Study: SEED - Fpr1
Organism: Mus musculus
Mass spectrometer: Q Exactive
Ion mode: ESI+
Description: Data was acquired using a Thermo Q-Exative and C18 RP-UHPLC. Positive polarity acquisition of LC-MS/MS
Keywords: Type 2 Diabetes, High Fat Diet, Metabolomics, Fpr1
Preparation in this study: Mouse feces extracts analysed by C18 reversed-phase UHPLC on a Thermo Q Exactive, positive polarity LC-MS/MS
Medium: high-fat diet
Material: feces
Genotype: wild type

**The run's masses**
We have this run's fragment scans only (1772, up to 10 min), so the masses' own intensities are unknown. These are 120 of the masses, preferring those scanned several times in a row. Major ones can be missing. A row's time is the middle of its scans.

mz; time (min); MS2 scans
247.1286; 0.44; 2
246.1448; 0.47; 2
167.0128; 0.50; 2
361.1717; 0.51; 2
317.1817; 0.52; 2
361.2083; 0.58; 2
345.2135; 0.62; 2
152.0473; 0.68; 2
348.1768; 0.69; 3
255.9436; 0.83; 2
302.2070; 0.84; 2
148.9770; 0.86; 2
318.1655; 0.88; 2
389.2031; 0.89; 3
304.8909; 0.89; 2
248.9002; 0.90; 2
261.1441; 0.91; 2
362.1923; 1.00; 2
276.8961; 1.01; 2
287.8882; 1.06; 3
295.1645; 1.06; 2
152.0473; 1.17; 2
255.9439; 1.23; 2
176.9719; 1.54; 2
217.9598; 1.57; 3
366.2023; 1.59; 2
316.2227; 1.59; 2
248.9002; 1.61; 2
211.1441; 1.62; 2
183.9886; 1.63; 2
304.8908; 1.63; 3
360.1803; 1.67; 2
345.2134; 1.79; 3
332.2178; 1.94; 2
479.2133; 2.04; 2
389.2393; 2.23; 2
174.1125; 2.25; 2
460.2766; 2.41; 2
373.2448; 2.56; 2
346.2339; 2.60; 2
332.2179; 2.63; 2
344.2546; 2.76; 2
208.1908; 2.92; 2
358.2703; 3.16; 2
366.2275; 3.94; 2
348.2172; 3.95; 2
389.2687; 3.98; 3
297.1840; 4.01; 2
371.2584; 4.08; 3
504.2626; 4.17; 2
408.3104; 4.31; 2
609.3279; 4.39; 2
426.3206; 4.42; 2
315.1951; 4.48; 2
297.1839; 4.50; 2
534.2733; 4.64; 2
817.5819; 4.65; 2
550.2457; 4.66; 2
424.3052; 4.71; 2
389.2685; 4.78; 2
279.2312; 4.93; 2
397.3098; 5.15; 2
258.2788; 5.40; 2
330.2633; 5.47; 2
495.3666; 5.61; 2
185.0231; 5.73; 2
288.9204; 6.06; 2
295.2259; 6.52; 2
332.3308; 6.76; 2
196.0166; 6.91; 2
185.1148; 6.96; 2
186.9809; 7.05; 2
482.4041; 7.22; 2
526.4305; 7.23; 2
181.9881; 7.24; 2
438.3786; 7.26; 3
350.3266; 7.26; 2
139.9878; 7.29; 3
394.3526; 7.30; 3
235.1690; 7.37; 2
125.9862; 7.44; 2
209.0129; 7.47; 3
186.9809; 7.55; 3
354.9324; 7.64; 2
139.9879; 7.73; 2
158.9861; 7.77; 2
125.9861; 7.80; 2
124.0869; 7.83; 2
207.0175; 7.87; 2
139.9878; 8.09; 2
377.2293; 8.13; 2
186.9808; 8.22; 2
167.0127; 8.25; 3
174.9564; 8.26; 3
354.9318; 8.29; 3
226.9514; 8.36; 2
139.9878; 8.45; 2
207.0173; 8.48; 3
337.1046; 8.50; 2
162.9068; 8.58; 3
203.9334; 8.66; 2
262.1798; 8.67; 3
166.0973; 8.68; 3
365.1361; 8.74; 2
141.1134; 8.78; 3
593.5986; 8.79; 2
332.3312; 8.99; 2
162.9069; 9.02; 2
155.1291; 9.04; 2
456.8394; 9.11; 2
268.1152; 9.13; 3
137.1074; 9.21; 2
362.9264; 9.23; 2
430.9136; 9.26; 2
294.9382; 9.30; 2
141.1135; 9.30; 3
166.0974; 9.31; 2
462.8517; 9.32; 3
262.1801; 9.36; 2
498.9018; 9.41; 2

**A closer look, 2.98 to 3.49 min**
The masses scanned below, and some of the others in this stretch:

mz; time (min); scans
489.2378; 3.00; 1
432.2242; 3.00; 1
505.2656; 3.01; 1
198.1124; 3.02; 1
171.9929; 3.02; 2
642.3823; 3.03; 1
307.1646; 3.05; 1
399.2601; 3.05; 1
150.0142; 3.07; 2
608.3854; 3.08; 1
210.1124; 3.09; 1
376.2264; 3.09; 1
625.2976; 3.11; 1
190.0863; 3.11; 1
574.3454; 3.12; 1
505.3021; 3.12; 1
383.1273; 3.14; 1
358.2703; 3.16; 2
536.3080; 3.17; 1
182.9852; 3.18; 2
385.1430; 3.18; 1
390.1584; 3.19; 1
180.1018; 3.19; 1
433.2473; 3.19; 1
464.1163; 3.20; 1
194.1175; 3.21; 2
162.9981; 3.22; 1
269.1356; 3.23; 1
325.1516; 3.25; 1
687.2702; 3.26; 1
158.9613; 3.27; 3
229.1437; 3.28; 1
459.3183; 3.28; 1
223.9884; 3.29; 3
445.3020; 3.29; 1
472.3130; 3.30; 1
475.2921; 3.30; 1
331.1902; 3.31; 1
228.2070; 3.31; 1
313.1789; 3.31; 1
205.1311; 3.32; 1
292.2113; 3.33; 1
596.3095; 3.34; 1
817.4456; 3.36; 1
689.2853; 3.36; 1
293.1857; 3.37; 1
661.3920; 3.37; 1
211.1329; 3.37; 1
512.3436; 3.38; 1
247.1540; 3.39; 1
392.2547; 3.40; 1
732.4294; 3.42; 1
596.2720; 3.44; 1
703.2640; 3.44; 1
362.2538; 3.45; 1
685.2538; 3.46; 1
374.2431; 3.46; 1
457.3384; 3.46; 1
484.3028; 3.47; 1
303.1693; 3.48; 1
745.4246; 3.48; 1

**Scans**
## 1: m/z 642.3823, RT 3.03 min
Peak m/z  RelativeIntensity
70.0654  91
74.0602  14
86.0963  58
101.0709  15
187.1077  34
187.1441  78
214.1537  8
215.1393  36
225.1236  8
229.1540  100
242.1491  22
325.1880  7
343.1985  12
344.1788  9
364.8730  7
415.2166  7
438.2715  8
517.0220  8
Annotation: By mass alone: 101.0709 C4H9N2O+, 86.0963 C5H12N+, 74.0602 C3H8NO+, 70.0654 C4H8N+.

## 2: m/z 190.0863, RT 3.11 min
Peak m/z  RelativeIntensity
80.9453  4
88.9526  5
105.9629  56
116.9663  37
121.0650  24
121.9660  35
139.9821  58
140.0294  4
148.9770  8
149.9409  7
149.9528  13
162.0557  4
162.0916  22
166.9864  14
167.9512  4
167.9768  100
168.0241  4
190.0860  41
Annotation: Likely inorganic or metal-containing ion. Estimated probability 0.80.

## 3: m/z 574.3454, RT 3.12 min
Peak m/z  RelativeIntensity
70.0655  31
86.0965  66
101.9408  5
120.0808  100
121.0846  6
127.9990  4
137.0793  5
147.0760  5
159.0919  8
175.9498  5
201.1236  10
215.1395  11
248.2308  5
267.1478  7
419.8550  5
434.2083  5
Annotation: By mass alone: 159.0919 C10H11N2+, 147.0760 C5H11N2O3+, 120.0808 C8H10N+, 86.0965 C5H12N+, 70.0655 C4H8N+.

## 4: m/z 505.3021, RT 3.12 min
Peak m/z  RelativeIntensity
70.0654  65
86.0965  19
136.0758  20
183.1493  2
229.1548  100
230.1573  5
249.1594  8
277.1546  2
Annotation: [M+H]+ of C26H40N4O6; a weak lead is CCC(C)C(NC(=O)C1CCCN1C(=O)C(NC(=O)C(N)Cc1ccc(O)cc1)C(C)CC)C(=O)O or something close to it. Estimated probability 0.53.
Peaks:
- 70.0654 = C4H8N+
- 86.0965 = C5H12N+
- 136.0758 = C8H10NO+
- 229.1548 = C11H21N2O3+
- 249.1594 = C14H21N2O2+

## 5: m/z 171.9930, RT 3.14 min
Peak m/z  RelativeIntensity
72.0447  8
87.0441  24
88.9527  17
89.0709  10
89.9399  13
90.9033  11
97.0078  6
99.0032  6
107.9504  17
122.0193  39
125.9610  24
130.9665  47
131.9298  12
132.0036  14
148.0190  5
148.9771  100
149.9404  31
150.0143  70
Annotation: Likely inorganic or metal-containing ion. Estimated probability 0.80.

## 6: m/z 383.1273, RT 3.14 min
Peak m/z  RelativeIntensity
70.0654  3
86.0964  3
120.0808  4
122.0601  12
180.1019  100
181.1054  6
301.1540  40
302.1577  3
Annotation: Candidate ion formulas, none certain: C17H23N2O6S+ 0.76. If right, neutral C17H22N2O6S, [M+H]+. Assuming C17H23N2O6S+: assigned product ions: 301.1540 C17H21N2O3+, 180.1019 C10H14NO2+, 122.0601 C7H8NO+.

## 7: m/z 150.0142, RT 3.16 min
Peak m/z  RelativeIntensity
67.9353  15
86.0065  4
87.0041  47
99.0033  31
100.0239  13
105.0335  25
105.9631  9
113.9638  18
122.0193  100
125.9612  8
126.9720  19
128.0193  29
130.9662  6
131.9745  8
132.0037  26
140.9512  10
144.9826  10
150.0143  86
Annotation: Neutral losses: H2O to 132.0037, CO to 122.0193.

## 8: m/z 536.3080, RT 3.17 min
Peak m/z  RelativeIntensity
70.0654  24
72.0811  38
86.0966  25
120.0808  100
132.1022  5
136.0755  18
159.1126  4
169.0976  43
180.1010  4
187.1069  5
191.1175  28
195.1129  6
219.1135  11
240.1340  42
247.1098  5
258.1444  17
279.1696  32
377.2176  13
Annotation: Best ion formula, uncertain: C26H42N5O7+. A better scan would help confirm this. Estimated probability 0.76.
Peaks:
- 70.0654 = C4H8N+
- 72.0811 = C4H10N+
- 86.0966 = C5H12N+
- 120.0808 = C8H10N+
- 132.1022 = C6H14NO2+
- 136.0755 = C8H10NO+
- 159.1126 = C7H15N2O2+
- 169.0976 = C8H13N2O2+
- 187.1069 = C8H15N2O3+
- 191.1175 = C11H15N2O+
- 195.1129 = C10H15N2O2+
- 219.1135 = C12H15N2O2+
- 240.1340 = C11H18N3O3+
- 258.1444 = C11H20N3O4+
- 279.1696 = C15H23N2O3+
- 377.2176 = C19H29N4O4+

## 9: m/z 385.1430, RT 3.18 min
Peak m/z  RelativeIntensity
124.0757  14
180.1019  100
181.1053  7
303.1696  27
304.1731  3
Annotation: Candidate ion formulas, none certain: C17H25N2O6S+ 0.68. If right, neutral C17H24N2O6S, [M+H]+. Assuming C17H25N2O6S+: assigned ions: 303.1696 C17H23N2O3+, 180.1019 C10H14NO2+, 124.0757 C7H10NO+.

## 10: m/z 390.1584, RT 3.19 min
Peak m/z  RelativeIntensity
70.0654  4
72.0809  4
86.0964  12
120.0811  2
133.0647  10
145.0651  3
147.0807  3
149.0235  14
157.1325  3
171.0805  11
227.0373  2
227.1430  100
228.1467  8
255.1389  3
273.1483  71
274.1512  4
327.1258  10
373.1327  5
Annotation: Best ion formula, uncertain: C17H28NO7S+. Estimated probability 0.70.
Peaks:
- 133.0647 = C9H9O+
- 149.0235 = C8H5O3+
- 171.0805 = C12H11O+
- 227.1430 = C16H19O+
- 327.1258 = C16H23O5S+ (loss of CH5NO2)
- 373.1327 = C17H25O7S+ (loss of NH3)

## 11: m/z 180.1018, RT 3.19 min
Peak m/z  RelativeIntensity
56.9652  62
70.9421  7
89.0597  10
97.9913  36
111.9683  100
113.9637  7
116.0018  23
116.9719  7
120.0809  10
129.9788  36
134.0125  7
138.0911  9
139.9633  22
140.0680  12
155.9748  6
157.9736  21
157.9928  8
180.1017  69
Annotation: Composition C10H14NO2+; not identified further. A better scan would help confirm this. Much of the strong signal is not assigned to this ion.

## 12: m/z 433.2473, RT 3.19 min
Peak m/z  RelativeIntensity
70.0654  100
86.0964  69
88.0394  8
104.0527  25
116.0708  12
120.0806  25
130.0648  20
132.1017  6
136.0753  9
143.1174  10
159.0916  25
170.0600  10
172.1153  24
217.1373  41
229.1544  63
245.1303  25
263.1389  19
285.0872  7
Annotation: Candidate ion formulas, none certain: C19H37N4O5S+ 0.18. By mass alone: 159.0916 C10H11N2+, 130.0648 C9H8N+, 120.0806 C8H10N+, 116.0708 C5H10NO2+, 88.0394 C3H6NO2+, 86.0964 C5H12N+, 70.0654 C4H8N+.

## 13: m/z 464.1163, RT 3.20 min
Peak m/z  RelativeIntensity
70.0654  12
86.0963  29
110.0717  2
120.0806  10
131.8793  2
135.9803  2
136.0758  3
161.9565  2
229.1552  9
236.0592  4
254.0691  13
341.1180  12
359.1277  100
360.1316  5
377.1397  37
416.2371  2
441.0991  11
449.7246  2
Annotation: By mass alone: 120.0806 C8H10N+, 86.0963 C5H12N+, 70.0654 C4H8N+.

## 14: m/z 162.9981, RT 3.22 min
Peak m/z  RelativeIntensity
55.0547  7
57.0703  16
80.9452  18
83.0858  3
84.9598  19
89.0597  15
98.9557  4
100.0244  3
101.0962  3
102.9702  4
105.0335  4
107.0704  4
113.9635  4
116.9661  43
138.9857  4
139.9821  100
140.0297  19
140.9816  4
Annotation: Likely inorganic or metal-containing ion. Estimated probability 0.80.

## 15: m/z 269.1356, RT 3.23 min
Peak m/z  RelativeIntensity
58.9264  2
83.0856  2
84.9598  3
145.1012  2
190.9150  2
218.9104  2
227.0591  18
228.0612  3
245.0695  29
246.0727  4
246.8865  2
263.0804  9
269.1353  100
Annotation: Composition C12H22NaO5+; not identified further. This ion alone may not settle the call.

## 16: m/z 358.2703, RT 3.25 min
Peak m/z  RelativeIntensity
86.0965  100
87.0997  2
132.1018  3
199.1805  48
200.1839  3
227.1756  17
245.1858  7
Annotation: C18H36N3O4+; most likely C18H35N3O4 as [M+H]+. No structure assigned. Estimated probability 0.99.
Chance of each structure for C18H35N3O4 [M+H]+:
- 15% Leu-leu-leu, CC(C)CC(N)C(=O)NC(CC(C)C)C(=O)NC(CC(C)C)C(=O)O
- 4% Ile-Ile-Ile, CCC(C)C(N)C(=O)NC(C(=O)NC(C(=O)O)C(C)CC)C(C)CC
- 81% other
Peaks:
- 86.0965 = C5H12N+
- 199.1805 = C11H23N2O+
- 227.1756 = C12H23N2O2+
- 245.1858 = C12H25N2O3+

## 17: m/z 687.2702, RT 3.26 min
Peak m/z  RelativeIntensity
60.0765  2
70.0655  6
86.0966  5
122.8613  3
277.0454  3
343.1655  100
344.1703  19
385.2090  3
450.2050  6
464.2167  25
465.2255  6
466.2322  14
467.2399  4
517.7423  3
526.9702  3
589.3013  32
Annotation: By mass alone: 86.0966 C5H12N+, 70.0655 C4H8N+.

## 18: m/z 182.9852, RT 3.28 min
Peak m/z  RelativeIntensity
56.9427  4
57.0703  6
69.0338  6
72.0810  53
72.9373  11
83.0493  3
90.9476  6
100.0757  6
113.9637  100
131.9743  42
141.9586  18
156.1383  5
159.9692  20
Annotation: Reads as iron adduct ion (FeC5H7N2O2+). Estimated probability 0.82.

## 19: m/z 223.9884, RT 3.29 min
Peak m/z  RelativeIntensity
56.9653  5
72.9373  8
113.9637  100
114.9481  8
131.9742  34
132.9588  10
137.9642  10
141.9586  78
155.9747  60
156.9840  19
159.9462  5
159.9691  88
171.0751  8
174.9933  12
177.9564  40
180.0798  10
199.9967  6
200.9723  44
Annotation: Likely inorganic or metal-containing ion. Estimated probability 0.80.

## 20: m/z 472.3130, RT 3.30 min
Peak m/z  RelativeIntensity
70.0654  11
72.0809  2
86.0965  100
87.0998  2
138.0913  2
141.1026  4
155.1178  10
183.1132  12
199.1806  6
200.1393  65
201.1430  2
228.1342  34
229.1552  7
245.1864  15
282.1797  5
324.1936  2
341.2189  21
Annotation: C22H42N5O6+; most likely C22H41N5O6 as [M+H]+. No structure assigned. Estimated probability 0.89.
Peaks:
- 70.0654 = C4H8N+
- 86.0965 = C5H12N+
- 141.1026 = C7H13N2O+
- 155.1178 = C8H15N2O+
- 183.1132 = C9H15N2O2+
- 199.1806 = C11H23N2O+
- 200.1393 = C9H18N3O2+
- 228.1342 = C10H18N3O3+
- 229.1552 = C11H21N2O3+
- 245.1864 = C12H25N2O3+
- 341.2189 = C16H29N4O4+

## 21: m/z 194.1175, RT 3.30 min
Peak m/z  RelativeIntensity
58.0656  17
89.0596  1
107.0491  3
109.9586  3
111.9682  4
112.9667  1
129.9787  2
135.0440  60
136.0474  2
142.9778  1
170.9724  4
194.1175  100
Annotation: Composition C11H16NO2+; not identified further. A better scan would help confirm this. Estimated probability 0.98.
Peaks:
- 58.0656 = C3H8N+
- 107.0491 = C7H7O+ (loss of C4H9NO)
- 135.0440 = C8H7O2+ (loss of C3H9N)
- 194.1175 = C11H16NO2+ (precursor)

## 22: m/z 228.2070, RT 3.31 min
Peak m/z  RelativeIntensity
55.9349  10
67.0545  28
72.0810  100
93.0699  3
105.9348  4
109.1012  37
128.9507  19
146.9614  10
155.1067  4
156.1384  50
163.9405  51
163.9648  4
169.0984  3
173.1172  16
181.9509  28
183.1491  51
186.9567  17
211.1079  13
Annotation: Best ion formula, uncertain: C12H26N3O+. A better scan would help confirm this. Estimated probability 0.90.
Peaks:
- 67.0545 = C5H7+
- 72.0810 = C4H10N+
- 109.1012 = C8H13+
- 156.1384 = C9H18NO+ (loss of C3H8N2)
- 183.1491 = C10H19N2O+ (loss of C2H7N)

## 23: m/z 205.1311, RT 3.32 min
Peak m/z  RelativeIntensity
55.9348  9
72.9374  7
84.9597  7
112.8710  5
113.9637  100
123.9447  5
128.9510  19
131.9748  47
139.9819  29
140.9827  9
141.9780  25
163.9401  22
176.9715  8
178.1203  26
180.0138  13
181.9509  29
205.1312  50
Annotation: Best ion formula, uncertain: C10H18N2NaO+. Much of the strong signal is not assigned to this ion.

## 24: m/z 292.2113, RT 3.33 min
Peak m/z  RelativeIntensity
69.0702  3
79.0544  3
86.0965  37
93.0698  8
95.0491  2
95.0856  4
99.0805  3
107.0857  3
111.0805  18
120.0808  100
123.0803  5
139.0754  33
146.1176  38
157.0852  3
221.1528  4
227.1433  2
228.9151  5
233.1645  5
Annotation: Composition C14H30NO5+; not identified further. A better scan would help confirm this. Estimated probability 0.92.
Peaks:
- 93.0698 = C7H9+
- 111.0805 = C7H11O+
- 123.0803 = C8H11O+
- 139.0754 = C8H11O2+

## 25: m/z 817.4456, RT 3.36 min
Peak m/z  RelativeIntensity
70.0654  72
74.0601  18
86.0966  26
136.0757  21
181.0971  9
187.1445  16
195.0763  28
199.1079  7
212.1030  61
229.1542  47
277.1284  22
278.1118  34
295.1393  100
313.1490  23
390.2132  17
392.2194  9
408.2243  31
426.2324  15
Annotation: Best ion formula, uncertain: C39H61N8O11+. Estimated probability 0.56.
Peaks:
- 70.0654 = C4H8N+
- 74.0601 = C3H8NO+
- 86.0966 = C5H12N+
- 136.0757 = C8H10NO+
- 181.0971 = C9H13N2O2+
- 187.1445 = C9H19N2O2+
- 195.0763 = C9H11N2O3+
- 199.1079 = C9H15N2O3+
- 212.1030 = C9H14N3O3+
- 229.1542 = C11H21N2O3+
- 313.1490 = C12H25O9+

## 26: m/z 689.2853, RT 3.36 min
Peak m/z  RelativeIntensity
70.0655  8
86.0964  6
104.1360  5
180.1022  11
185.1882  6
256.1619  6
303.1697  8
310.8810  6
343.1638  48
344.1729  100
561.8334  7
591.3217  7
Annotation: By mass alone: 86.0964 C5H12N+, 70.0655 C4H8N+.

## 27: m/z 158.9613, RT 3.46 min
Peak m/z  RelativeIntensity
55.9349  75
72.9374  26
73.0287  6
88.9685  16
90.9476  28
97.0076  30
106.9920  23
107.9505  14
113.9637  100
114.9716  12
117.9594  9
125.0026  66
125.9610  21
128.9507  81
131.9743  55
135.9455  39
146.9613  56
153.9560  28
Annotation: Likely salt cluster ion. Estimated probability 0.80.

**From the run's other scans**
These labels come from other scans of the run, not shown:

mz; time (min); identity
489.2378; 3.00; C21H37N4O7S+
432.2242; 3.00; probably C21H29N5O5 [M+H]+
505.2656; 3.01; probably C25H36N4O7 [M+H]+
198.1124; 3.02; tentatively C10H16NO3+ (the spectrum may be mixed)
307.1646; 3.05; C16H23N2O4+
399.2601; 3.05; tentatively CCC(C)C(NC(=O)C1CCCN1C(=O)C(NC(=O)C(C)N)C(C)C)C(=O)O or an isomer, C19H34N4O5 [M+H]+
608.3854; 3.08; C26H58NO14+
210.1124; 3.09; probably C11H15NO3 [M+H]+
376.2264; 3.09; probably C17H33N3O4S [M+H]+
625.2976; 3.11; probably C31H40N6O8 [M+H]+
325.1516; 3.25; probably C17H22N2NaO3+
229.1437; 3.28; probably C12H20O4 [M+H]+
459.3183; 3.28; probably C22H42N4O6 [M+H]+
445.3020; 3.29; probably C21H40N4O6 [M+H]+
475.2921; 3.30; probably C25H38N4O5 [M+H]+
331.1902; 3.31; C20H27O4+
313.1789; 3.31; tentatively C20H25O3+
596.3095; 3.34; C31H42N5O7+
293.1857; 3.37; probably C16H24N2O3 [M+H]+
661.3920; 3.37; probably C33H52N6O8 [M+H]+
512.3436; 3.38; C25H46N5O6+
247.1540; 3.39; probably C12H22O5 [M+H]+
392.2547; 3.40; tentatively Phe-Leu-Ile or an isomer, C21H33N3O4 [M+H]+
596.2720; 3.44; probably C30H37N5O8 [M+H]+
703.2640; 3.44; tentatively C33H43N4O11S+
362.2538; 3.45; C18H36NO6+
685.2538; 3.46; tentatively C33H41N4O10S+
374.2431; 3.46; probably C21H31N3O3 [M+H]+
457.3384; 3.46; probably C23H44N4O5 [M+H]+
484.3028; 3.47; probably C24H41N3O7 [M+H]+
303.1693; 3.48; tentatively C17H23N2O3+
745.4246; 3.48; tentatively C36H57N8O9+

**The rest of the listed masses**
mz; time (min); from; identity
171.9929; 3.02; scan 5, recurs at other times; probably an inorganic or metal-containing ion (perhaps background, or a peak's tail)
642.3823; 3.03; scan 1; unknown
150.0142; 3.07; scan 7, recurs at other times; unknown (perhaps background, or a peak's tail)
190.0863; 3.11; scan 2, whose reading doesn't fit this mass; unknown
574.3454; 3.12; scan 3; unknown
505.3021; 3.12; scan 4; tentatively CCC(C)C(NC(=O)C1CCCN1C(=O)C(NC(=O)C(N)Cc1ccc(O)cc1)C(C)CC)C(=O)O or an isomer, C26H40N4O6 [M+H]+
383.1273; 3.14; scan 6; unknown
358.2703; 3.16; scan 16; probably C18H35N3O4 [M+H]+
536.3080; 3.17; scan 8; tentatively C26H42N5O7+
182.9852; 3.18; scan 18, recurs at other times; probably an iron adduct ion (perhaps background, or a peak's tail)
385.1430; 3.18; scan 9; unknown
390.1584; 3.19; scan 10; tentatively C17H28NO7S+
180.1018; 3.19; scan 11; probably C10H14NO2+ (the spectrum may be mixed)
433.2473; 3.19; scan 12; unknown
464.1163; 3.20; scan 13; unknown
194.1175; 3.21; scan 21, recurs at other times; probably C11H16NO2+ (perhaps background, or a peak's tail)
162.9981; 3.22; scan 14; probably an inorganic or metal-containing ion
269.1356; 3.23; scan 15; probably C12H22NaO5+
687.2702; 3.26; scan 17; unknown
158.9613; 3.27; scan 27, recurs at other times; probably a salt cluster ion (perhaps background, or a peak's tail)
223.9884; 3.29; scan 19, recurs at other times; probably an inorganic or metal-containing ion (perhaps background, or a peak's tail)
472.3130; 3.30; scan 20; probably C22H41N5O6 [M+H]+
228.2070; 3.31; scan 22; tentatively C12H26N3O+
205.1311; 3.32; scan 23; tentatively C10H18N2NaO+ (the spectrum may be mixed)
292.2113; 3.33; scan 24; probably C14H30NO5+
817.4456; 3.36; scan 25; tentatively C39H61N8O11+
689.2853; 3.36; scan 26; unknown
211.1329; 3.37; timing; probably [M+H-2H2O]+ of the molecule that gives 247.1540 (C12H22O5)
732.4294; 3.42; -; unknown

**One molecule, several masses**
- At 3.39 min, 2 masses probably come from one molecule, C12H22O5: 247.1540 [M+H]+ and 211.1329 [M+H-2H2O]+.